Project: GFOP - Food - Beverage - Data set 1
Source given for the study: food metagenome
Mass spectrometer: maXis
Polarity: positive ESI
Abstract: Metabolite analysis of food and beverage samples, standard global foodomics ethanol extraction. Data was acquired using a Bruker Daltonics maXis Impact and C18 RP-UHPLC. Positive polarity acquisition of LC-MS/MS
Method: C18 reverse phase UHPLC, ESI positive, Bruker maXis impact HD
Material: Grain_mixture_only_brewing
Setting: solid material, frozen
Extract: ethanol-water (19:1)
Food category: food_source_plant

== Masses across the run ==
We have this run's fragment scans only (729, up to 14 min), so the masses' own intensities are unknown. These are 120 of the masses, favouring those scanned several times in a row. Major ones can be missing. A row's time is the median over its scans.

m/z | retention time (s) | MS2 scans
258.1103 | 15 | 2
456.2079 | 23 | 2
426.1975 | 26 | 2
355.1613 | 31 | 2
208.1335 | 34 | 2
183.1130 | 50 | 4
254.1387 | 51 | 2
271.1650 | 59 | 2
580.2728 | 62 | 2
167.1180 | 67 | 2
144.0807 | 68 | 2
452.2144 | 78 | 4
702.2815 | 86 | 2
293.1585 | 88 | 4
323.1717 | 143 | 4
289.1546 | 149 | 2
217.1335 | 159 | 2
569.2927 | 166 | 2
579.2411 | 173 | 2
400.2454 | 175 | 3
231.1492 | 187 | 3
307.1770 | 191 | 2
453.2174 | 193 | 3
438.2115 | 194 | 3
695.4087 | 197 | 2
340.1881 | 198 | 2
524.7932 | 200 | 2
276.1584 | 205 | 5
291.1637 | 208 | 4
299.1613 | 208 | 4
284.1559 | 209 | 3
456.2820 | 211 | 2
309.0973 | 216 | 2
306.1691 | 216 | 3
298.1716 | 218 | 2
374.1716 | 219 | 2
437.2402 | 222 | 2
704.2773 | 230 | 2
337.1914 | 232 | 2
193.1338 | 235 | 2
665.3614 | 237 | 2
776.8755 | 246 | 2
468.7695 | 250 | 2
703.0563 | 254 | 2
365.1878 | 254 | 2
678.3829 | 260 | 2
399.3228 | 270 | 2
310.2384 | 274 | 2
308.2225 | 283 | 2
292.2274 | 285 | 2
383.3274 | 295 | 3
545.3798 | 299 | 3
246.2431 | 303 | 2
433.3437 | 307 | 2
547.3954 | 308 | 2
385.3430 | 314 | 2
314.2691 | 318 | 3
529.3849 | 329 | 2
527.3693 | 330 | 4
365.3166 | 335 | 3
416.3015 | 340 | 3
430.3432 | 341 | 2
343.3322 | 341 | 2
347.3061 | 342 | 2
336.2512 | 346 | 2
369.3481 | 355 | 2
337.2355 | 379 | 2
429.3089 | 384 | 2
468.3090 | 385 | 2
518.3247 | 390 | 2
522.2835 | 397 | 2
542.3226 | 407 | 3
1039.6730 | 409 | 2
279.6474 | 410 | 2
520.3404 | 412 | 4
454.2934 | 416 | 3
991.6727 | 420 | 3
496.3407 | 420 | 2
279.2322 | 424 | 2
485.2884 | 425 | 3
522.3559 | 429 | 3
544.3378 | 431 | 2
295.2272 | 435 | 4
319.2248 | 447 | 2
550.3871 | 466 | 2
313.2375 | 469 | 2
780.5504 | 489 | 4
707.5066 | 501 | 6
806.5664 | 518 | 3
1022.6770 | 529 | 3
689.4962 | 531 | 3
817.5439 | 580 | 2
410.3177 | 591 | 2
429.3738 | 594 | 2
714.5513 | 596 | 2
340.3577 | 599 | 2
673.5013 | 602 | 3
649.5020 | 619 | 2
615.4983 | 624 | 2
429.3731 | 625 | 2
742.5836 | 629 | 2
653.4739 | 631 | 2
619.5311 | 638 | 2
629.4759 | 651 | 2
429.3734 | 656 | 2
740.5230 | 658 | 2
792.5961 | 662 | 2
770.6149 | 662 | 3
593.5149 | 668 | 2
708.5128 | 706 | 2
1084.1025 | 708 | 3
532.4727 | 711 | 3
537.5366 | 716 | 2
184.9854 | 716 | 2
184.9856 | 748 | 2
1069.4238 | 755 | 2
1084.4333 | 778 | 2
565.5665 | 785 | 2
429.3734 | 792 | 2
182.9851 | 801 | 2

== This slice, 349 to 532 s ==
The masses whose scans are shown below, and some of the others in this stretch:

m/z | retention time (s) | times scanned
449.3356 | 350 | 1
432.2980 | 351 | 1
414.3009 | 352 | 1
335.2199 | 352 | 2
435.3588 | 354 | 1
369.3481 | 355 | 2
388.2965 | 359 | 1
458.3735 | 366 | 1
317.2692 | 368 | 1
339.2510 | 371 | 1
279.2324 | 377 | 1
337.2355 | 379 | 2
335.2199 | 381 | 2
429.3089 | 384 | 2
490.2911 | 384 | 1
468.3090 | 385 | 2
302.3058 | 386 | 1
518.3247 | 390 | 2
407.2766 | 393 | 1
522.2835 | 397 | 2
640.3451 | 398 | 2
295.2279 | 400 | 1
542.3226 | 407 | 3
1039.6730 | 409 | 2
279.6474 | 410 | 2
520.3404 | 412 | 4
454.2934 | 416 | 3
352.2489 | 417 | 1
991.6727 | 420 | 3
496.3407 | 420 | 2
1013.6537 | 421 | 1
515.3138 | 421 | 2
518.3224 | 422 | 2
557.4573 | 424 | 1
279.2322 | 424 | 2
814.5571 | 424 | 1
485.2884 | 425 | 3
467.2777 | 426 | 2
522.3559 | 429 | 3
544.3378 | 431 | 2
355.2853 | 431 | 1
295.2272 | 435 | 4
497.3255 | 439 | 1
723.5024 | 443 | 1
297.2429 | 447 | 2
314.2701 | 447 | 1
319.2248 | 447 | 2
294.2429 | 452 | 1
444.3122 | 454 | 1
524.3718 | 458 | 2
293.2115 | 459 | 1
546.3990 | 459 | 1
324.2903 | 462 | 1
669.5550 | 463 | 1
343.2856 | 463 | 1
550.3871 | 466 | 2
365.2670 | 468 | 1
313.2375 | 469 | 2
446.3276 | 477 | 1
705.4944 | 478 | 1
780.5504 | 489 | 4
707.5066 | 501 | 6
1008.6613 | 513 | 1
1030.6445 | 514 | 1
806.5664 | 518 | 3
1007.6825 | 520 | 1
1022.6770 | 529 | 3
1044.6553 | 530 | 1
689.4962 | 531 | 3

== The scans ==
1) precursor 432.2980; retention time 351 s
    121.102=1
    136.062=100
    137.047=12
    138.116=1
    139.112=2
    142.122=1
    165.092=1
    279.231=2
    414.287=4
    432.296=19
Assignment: Likely formula C23H37N5O3 ([M+H]+, ion C23H38N5O3+).
Ranked candidates for C23H37N5O3 [M+H]+:
- 0.06 10-(6-aminopurin-9-yl)-8-oxooctadecanoic acid, CCCCCCCCC(CC(=O)CCCCCCC(=O)O)n1cnc2c(N)ncnc21
- 0.06 O=C(O)CCCCCCCCCCCCCCCCC(=O)Nc1ncnc2nc[nH]c12 (in silico)
- 0.03 9-(6-aminopurin-9-yl)-8-oxooctadecanoic acid, CCCCCCCCCC(C(=O)CCCCCCC(=O)O)n1cnc2c(N)ncnc21
- 0.85 not listed
Peaks:
- 432.296 C23H38N5O3+ (precursor)
- 137.047 C5H5N4O+
- 136.062 C5H6N5+

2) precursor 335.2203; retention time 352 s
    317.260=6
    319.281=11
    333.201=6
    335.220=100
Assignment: Tentative composition C18H32NaO4+.

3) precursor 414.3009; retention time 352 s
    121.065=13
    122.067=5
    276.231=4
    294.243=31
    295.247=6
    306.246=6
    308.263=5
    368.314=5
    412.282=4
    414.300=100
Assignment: Tentative composition C26H40NO3+.
Peaks:
- 414.300 C26H40NO3+ (precursor)
- 294.243 C18H32NO2+ (loss of C8H8O)
- 121.065 C8H9O+

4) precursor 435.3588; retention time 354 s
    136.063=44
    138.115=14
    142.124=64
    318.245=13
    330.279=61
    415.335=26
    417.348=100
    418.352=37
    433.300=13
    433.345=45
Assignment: Tentative composition C26H47N2O3+.
Ranked candidates for C26H46N2O3 [M+H]+:
- 0.10 CC(CCC(=O)NCCN)C1CCC2C3C(O)CC4CC(O)CCC4(C)C3CCC12C
- 0.90 not listed
Peaks:
- 417.348 C26H45N2O2+ (loss of H2O)
- 330.279 C22H36NO+ (loss of C4H11NO2)
- 136.063 C7H8N2O+•

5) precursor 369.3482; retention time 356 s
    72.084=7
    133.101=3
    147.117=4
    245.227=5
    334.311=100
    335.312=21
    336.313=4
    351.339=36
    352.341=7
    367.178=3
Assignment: Tentatively the lipid FA 18:1;O amide of putrescine (C22H44N2O2, [M+H]+).
Peaks:
- 351.339 C22H43N2O+ (loss of H2O)
- 334.311 C22H40NO+ (loss of H2O + NH3)
- 147.117 C11H15+

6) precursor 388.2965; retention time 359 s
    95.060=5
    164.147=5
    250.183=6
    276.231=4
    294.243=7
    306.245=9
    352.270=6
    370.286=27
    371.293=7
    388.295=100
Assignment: Likely formula C23H37N3O2 ([M+H]+, ion C23H38N3O2+).
Peaks:
- 388.295 C23H38N3O2+ (precursor)
- 371.293 C23H37N3O+•
- 370.286 C23H36N3O+ (loss of H2O)
- 306.245 C19H32NO2+ (loss of C4H6N2)
- 294.243 C18H32NO2+ (loss of C5H6N2)
- 95.060 C5H7N2+

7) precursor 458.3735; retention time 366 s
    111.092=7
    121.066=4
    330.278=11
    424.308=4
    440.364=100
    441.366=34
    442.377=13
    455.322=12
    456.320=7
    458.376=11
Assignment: Neutral losses: H2O to 440.364. Fragments with one fitting formula: 111.092 C6H11N2+. Formula: undetermined. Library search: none.

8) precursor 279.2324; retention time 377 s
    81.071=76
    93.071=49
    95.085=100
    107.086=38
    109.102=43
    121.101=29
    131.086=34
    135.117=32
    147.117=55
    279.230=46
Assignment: Composition C18H31O2+; not identified further. Likely class: Fatty Acyls.
Peaks:
- 279.230 C18H31O2+ (precursor)
- 147.117 C11H15+ (loss of C7H16O2)
- 135.117 C10H15+ (loss of C8H16O2)
- 131.086 C10H11+
- 121.101 C9H13+ (loss of C9H18O2)
- 109.102 C8H13+ (loss of C10H18O2)
- 107.086 C8H11+ (loss of C10H20O2)
- 95.085 C7H11+ (loss of C11H20O2)
- 93.071 C7H9+ (loss of C11H22O2)

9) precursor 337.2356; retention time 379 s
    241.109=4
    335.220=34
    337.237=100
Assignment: Tentative composition C18H34NaO4+. This scan alone may not settle the call.

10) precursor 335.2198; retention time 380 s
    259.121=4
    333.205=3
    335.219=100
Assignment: Tentative composition C18H32NaO4+. This scan alone may not settle the call.

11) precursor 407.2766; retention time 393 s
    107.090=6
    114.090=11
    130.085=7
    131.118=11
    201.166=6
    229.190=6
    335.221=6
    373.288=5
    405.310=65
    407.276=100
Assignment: Fragments with one fitting formula: 131.118 C6H15N2O+. Formula: undetermined. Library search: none.

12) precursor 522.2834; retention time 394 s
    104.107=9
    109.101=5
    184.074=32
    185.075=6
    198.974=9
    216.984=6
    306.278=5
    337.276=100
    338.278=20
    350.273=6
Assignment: Tentatively the lipid LPS 18:2 (C24H44NO9P, [M+H]+). This scan alone may not settle the call.
Peaks:
- 337.276 C21H37O3+ (loss of C3H8NO6P)
- 184.074 C5H15NO4P+
- 109.101 C8H13+
- 104.107 C5H14NO+

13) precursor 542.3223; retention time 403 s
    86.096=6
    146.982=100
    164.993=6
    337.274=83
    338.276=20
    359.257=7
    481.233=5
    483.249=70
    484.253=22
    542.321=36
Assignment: Likely formula C26H50NO7P ([M+Na]+, ion C26H50NNaO7P+). Likely class: Glycerophospholipids.
Peaks:
- 542.321 C26H50NNaO7P+ (precursor)
- 483.249 C23H41NaO7P+ (loss of C3H9N)
- 337.274 C21H37O3+
- 164.993 C2H7NaO5P+
- 146.982 C2H5NaO4P+
- 86.096 C5H12N+

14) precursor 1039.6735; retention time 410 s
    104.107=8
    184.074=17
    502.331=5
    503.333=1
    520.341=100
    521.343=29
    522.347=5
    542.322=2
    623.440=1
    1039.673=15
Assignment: Comes out with scan 13, and together they fit one molecule, C26H50NO7P, as [M+Na]+ there and [2M+H]+ here. So this ion is probably C52H101N2O14P2+.

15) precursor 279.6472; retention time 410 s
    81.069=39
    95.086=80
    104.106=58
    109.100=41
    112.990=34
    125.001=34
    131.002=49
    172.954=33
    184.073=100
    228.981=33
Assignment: Formula: undetermined. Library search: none.

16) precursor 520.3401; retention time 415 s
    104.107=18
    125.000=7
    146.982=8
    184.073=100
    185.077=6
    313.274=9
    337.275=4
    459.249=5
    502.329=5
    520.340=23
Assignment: This mass peaks at the same time as that of scan 13, and the two masses fit one molecule, C26H50NO7P, as [M+Na]+ there and [M+H]+ here. Tentatively the lipid LPC 18:2 (C26H50NO7P, [M+H]+).
Peaks:
- 520.340 C26H51NO7P+ (precursor)
- 502.329 C26H49NO6P+ (loss of H2O)
- 337.275 C21H37O3+ (loss of C5H14NO4P)
- 313.274 C19H37O3+
- 184.073 C5H15NO4P+
- 125.000 C2H6O4P+
- 104.107 C5H14NO+

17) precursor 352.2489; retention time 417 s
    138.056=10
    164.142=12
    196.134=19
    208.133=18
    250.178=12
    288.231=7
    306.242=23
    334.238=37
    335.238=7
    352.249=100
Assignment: Tentative composition C20H34NO4+. This scan alone may not settle the call.
Peaks:
- 352.249 C20H34NO4+ (precursor)
- 334.238 C20H32NO3+ (loss of H2O)
- 208.133 C12H18NO2+ (loss of C8H16O2)
- 196.134 C11H18NO2+ (loss of C9H16O2)

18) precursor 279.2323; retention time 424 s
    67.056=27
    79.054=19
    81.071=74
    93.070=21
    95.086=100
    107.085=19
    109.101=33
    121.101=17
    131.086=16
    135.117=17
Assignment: Likely the lipid FA 18:3 (C18H30O2, [M+H]+).
Peaks:
- 135.117 C10H15+ (loss of C8H16O2)
- 131.086 C10H11+
- 121.101 C9H13+ (loss of C9H18O2)
- 109.101 C8H13+ (loss of C10H18O2)
- 107.085 C8H11+ (loss of C10H20O2)
- 95.086 C7H11+ (loss of C11H20O2)
- 93.070 C7H9+ (loss of C11H22O2)
- 81.071 C6H9+ (loss of C12H22O2)
- 79.054 C6H7+

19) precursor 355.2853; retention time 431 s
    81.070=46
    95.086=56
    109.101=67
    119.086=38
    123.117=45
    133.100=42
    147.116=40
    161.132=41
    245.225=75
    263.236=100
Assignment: Composition C21H39O4+; not identified further. Possibly formed in the source.
Peaks:
- 263.236 C18H31O+ (loss of C3H8O3)
- 161.132 C12H17+
- 123.117 C9H15+
- 119.086 C9H11+
- 109.101 C8H13+
- 95.086 C7H11+
- 81.070 C6H9+

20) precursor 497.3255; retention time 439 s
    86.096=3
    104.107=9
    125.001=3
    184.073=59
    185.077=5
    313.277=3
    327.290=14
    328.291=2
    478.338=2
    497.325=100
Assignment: Fragments with one fitting formula: 104.107 C5H14NO+, 86.096 C5H12N+. Possible markers: 104.107 (choline). Formula: undetermined. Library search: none.

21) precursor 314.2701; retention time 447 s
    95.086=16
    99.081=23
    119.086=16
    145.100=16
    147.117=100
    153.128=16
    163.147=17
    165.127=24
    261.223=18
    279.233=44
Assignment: Likely formula C18H32O3 ([M+NH4]+, ion C18H36NO3+). Likely class: Fatty Acyls.
Peaks:
- 279.233 C18H31O2+ (loss of H2O + NH3)
- 261.223 C18H29O+ (loss of 2 H2O + NH3)
- 165.127 C11H17O+
- 153.128 C10H17O+ (loss of C8H19NO2)
- 147.117 C11H15+
- 119.086 C9H11+
- 99.081 C6H11O+
- 95.086 C7H11+

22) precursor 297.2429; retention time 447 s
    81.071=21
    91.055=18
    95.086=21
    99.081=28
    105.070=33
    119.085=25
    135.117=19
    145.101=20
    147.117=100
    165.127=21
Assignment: Elutes with scan 21, and the two masses fit one molecule, C18H32O3, as [M+NH4]+ there and [M+H]+ here. That would make the ion C18H33O3+.
Peaks:
- 165.127 C11H17O+ (loss of C7H16O2)
- 147.117 C11H15+
- 145.101 C11H13+
- 135.117 C10H15+ (loss of C8H18O3)
- 119.085 C9H11+
- 105.070 C8H9+
- 99.081 C6H11O+ (loss of C12H22O2)
- 95.086 C7H11+
- 91.055 C7H7+

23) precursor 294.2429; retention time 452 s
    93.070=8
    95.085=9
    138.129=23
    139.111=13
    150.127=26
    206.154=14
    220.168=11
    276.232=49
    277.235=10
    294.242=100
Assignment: Composition C18H32NO2+; not identified further.
Peaks:
- 294.242 C18H32NO2+ (precursor)
- 276.232 C18H30NO+ (loss of H2O)
- 206.154 C13H20NO+ (loss of C5H12O)
- 150.127 C10H16N+ (loss of C8H16O2)
- 139.111 C9H15O+ (loss of C9H17NO)
- 95.085 C7H11+ (loss of C11H21NO2)
- 93.070 C7H9+

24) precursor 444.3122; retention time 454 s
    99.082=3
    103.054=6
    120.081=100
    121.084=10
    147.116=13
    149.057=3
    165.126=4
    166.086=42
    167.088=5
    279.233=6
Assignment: Likely the lipid FA 18:2 amide of tyrosine (C27H41NO4, [M+H]+).
Peaks:
- 279.233 C18H31O2+ (loss of C9H11NO2)
- 166.086 C9H12NO2+
- 147.116 C11H15+
- 120.081 C8H10N+
- 103.054 C8H7+

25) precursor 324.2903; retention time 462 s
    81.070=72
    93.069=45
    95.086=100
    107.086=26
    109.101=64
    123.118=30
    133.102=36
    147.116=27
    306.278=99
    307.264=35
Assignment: Composition C20H38NO2+; not identified further.
Peaks:
- 307.264 C20H35O2+ (loss of NH3)
- 133.102 C10H13+
- 123.118 C9H15+
- 109.101 C8H13+
- 107.086 C8H11+
- 95.086 C7H11+
- 93.069 C7H9+
- 81.070 C6H9+

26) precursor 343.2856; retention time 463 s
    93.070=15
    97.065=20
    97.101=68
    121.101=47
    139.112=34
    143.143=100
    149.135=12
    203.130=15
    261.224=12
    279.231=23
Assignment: Likely formula C20H38O4 ([M+H]+, ion C20H39O4+). Likely class: Fatty Acyls.
Peaks:
- 279.231 C18H31O2+
- 143.143 C9H19O+
- 139.112 C9H15O+
- 121.101 C9H13+
- 97.101 C7H13+
- 97.065 C6H9O+
- 93.070 C7H9+

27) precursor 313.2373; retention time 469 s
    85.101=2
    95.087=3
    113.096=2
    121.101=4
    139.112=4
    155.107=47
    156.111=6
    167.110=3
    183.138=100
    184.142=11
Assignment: Likely formula C18H32O4 ([M+H]+, ion C18H33O4+). Likely class: Fatty Acyls.
Ranked candidates for C18H32O4 [M+H]+:
- 0.46 10,12-dioxooctadecanoic acid, CCCCCCC(=O)CC(=O)CCCCCCCCC(=O)O
- 0.54 not listed
Peaks:
- 183.138 C11H19O2+ (loss of C7H14O2)
- 155.107 C9H15O2+ (loss of C9H18O2)

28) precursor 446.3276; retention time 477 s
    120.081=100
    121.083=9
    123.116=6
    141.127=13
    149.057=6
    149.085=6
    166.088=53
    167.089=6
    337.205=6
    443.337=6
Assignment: Tentative composition C27H44NO4+. This spectrum alone may not be enough to confirm it.
Peaks:
- 141.127 C9H17O+
- 123.116 C9H15+
- 120.081 C8H10N+

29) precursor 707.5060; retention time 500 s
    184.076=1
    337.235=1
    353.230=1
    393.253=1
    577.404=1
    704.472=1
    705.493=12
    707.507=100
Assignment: Tentative composition C39H72NaO9+.

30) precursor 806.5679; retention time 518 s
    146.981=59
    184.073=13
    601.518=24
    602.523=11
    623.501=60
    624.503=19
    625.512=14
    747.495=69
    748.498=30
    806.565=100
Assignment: Tentative composition C44H82NNaO8P+. Likely class: Glycerophospholipids.
Peaks:
- 747.495 C41H73NaO8P+ (loss of C3H9N)
- 146.981 C2H5NaO4P+

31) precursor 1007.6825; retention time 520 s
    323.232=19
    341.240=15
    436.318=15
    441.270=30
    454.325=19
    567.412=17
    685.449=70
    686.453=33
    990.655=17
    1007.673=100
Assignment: Likely formula C51H90N8O12 ([M+H]+, ion C51H91N8O12+). Likely class: Peptidomimetics.
Peaks:
- 1007.673 C51H91N8O12+ (precursor)
- 454.325 C19H44N5O7+

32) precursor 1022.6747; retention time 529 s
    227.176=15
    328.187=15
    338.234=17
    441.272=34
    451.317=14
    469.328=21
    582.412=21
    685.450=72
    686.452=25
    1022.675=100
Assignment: [M+H]+ of C52H91N7O13. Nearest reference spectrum Surfactin B, CC(C)CCCCCCCCC1CC(=O)NC(CCC(=O)O)C(=O)NC(CC(C)C)C(=O)NC(CC(C)C)C(=O)NC(C(C)C)C(=O)NC(CC(=O)O)C(=O)NC(CC(C)C)C(=O)NC(CC(C)C)C(=O)O1; the fit is partial, so an isomer is as likely. Branching and double-bond position are not determined by this spectrum. Belongs to Peptidomimetics.
Peaks:
- 1022.675 C52H92N7O13+ (precursor)
- 441.272 C21H37N4O6+
- 227.176 C12H23N2O2+

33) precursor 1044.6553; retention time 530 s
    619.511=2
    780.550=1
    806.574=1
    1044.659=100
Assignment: Elutes with scan 32, and together they fit one molecule, C52H91N7O13, as [M+H]+ there and [M+Na]+ here. Tentatively Surfactin B, CC(C)CCCCCCCCC1CC(=O)NC(CCC(=O)O)C(=O)NC(CC(C)C)C(=O)NC(CC(C)C)C(=O)NC(C(C)C)C(=O)NC(CC(=O)O)C(=O)NC(CC(C)C)C(=O)NC(CC(C)C)C(=O)O1 or a related isomer (C52H91N7O13, [M+Na]+).

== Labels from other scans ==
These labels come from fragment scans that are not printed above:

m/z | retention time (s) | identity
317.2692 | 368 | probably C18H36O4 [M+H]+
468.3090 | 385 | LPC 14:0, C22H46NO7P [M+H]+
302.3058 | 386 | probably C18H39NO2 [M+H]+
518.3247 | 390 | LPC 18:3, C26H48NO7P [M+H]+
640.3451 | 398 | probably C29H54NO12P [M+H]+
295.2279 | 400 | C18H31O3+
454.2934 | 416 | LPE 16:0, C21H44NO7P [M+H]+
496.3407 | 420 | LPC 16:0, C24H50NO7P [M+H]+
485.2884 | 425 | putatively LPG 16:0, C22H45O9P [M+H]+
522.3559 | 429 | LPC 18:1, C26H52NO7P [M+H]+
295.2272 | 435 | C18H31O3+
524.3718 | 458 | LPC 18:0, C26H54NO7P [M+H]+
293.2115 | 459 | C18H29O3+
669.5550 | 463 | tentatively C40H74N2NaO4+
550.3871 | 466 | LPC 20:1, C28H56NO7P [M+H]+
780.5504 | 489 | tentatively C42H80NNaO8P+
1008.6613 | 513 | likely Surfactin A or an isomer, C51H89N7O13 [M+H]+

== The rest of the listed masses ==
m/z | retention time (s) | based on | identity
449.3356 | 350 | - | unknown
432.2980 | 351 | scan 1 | probably C23H37N5O3 [M+H]+
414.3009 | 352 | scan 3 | tentatively C26H40NO3+
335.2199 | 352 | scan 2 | tentatively C18H32NaO4+
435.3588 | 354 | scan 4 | tentatively C26H47N2O3+
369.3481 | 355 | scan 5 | tentatively FA 18:1;O amide of putrescine, C22H44N2O2 [M+H]+
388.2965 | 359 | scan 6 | probably C23H37N3O2 [M+H]+
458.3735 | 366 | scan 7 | unknown
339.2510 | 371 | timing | probably [M+Na]+ of the molecule that gives 317.2692 (C18H36O4)
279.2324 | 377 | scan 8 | C18H31O2+
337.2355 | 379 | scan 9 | tentatively C18H34NaO4+
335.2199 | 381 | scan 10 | tentatively C18H32NaO4+
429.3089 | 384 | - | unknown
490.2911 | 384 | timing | probably [M+Na]+ of the molecule that gives 468.3090 (LPC 14:0)
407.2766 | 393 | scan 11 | unknown
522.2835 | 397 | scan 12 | tentatively LPS 18:2, C24H44NO9P [M+H]+
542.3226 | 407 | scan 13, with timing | probably [M+Na]+ of the molecule that gives 520.3404 (tentatively LPC 18:2)
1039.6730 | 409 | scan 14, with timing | probably [2M+H]+ of the molecule that gives 520.3404 (tentatively LPC 18:2)
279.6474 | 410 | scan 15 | unknown
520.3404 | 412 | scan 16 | tentatively LPC 18:2, C26H50NO7P [M+H]+
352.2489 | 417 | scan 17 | tentatively C20H34NO4+
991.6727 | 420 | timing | probably [2M+H]+ of the molecule that gives 496.3407 (LPC 16:0)
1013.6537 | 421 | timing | probably [2M+Na]+ of the molecule that gives 496.3407 (LPC 16:0)
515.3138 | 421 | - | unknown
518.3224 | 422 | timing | probably [M+Na]+ of the molecule that gives 496.3407 (LPC 16:0)
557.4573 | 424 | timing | probably [2M+H]+ of the molecule that gives 279.2322 (likely FA 18:3)
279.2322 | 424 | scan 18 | likely FA 18:3, C18H30O2 [M+H]+
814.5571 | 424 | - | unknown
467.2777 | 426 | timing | probably [M+H-H2O]+ of the molecule that gives 485.2884 (putatively LPG 16:0)
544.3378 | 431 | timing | probably [M+Na]+ of the molecule that gives 522.3559 (LPC 18:1)
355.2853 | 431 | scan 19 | C21H39O4+
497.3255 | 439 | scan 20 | unknown
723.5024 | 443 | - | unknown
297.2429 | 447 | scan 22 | probably C18H32O3 [M+H]+
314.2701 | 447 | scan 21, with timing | probably [M+NH4]+ of the molecule that gives 297.2429 (C18H32O3)
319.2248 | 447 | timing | probably [M+Na]+ of the molecule that gives 297.2429 (C18H32O3)
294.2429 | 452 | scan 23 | C18H32NO2+
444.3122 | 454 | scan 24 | likely FA 18:2 amide of tyrosine, C27H41NO4 [M+H]+
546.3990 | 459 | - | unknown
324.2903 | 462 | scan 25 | C20H38NO2+
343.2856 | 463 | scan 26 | probably C20H38O4 [M+H]+
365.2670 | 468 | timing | probably [M+Na]+ of the molecule that gives 343.2856 (C20H38O4)
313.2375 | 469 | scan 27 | probably C18H32O4 [M+H]+
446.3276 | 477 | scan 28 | tentatively C27H44NO4+
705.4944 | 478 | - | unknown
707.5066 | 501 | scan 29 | tentatively C39H72NaO9+
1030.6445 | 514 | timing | probably [M+Na]+ of the molecule that gives 1008.6613 (likely Surfactin A or an isomer)
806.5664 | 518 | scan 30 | tentatively C44H82NNaO8P+
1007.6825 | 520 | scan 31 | probably C51H90N8O12 [M+H]+
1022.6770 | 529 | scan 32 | tentatively Surfactin B or an isomer, C52H91N7O13 [M+H]+
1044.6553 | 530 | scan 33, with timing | probably [M+Na]+ of the molecule that gives 1022.6770 (tentatively Surfactin B or an isomer)
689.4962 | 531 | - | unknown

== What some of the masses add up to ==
- At 368 s, 2 masses probably come from one molecule, C18H36O4: 317.2692 [M+H]+ and 339.2510 [M+Na]+.
- At 385 s, 2 masses probably come from one molecule, LPC 14:0 (C22H46NO7P): 468.3090 [M+H]+ and 490.2911 [M+Na]+.
- At 412 s, 3 masses probably come from one molecule, tentatively LPC 18:2 (C26H50NO7P): 520.3404 [M+H]+, 542.3226 [M+Na]+ and 1039.6730 [2M+H]+.
- At 420 s, 4 masses probably come from one molecule, LPC 16:0 (C24H50NO7P): 496.3407 [M+H]+, 518.3224 [M+Na]+, 991.6727 [2M+H]+ and 1013.6537 [2M+Na]+.
- At 424 s, 2 masses probably come from one molecule, likely FA 18:3 (C18H30O2): 279.2322 [M+H]+ and 557.4573 [2M+H]+.
- At 425 s, 2 masses probably come from one molecule, putatively LPG 16:0 (C22H45O9P): 485.2884 [M+H]+ and 467.2777 [M+H-H2O]+.
- At 429 s, 2 masses probably come from one molecule, LPC 18:1 (C26H52NO7P): 522.3559 [M+H]+ and 544.3378 [M+Na]+.
- At 447 s, 3 masses probably come from one molecule, C18H32O3: 297.2429 [M+H]+, 319.2248 [M+Na]+ and 314.2701 [M+NH4]+.
- At 463 s, 2 masses probably come from one molecule, C20H38O4: 343.2856 [M+H]+ and 365.2670 [M+Na]+.
- At 513 s, 2 masses probably come from one molecule, likely Surfactin A or an isomer (C51H89N7O13): 1008.6613 [M+H]+ and 1030.6445 [M+Na]+.
- At 529 s, 2 masses probably come from one molecule, tentatively Surfactin B or an isomer (C52H91N7O13): 1022.6770 [M+H]+ and 1044.6553 [M+Na]+.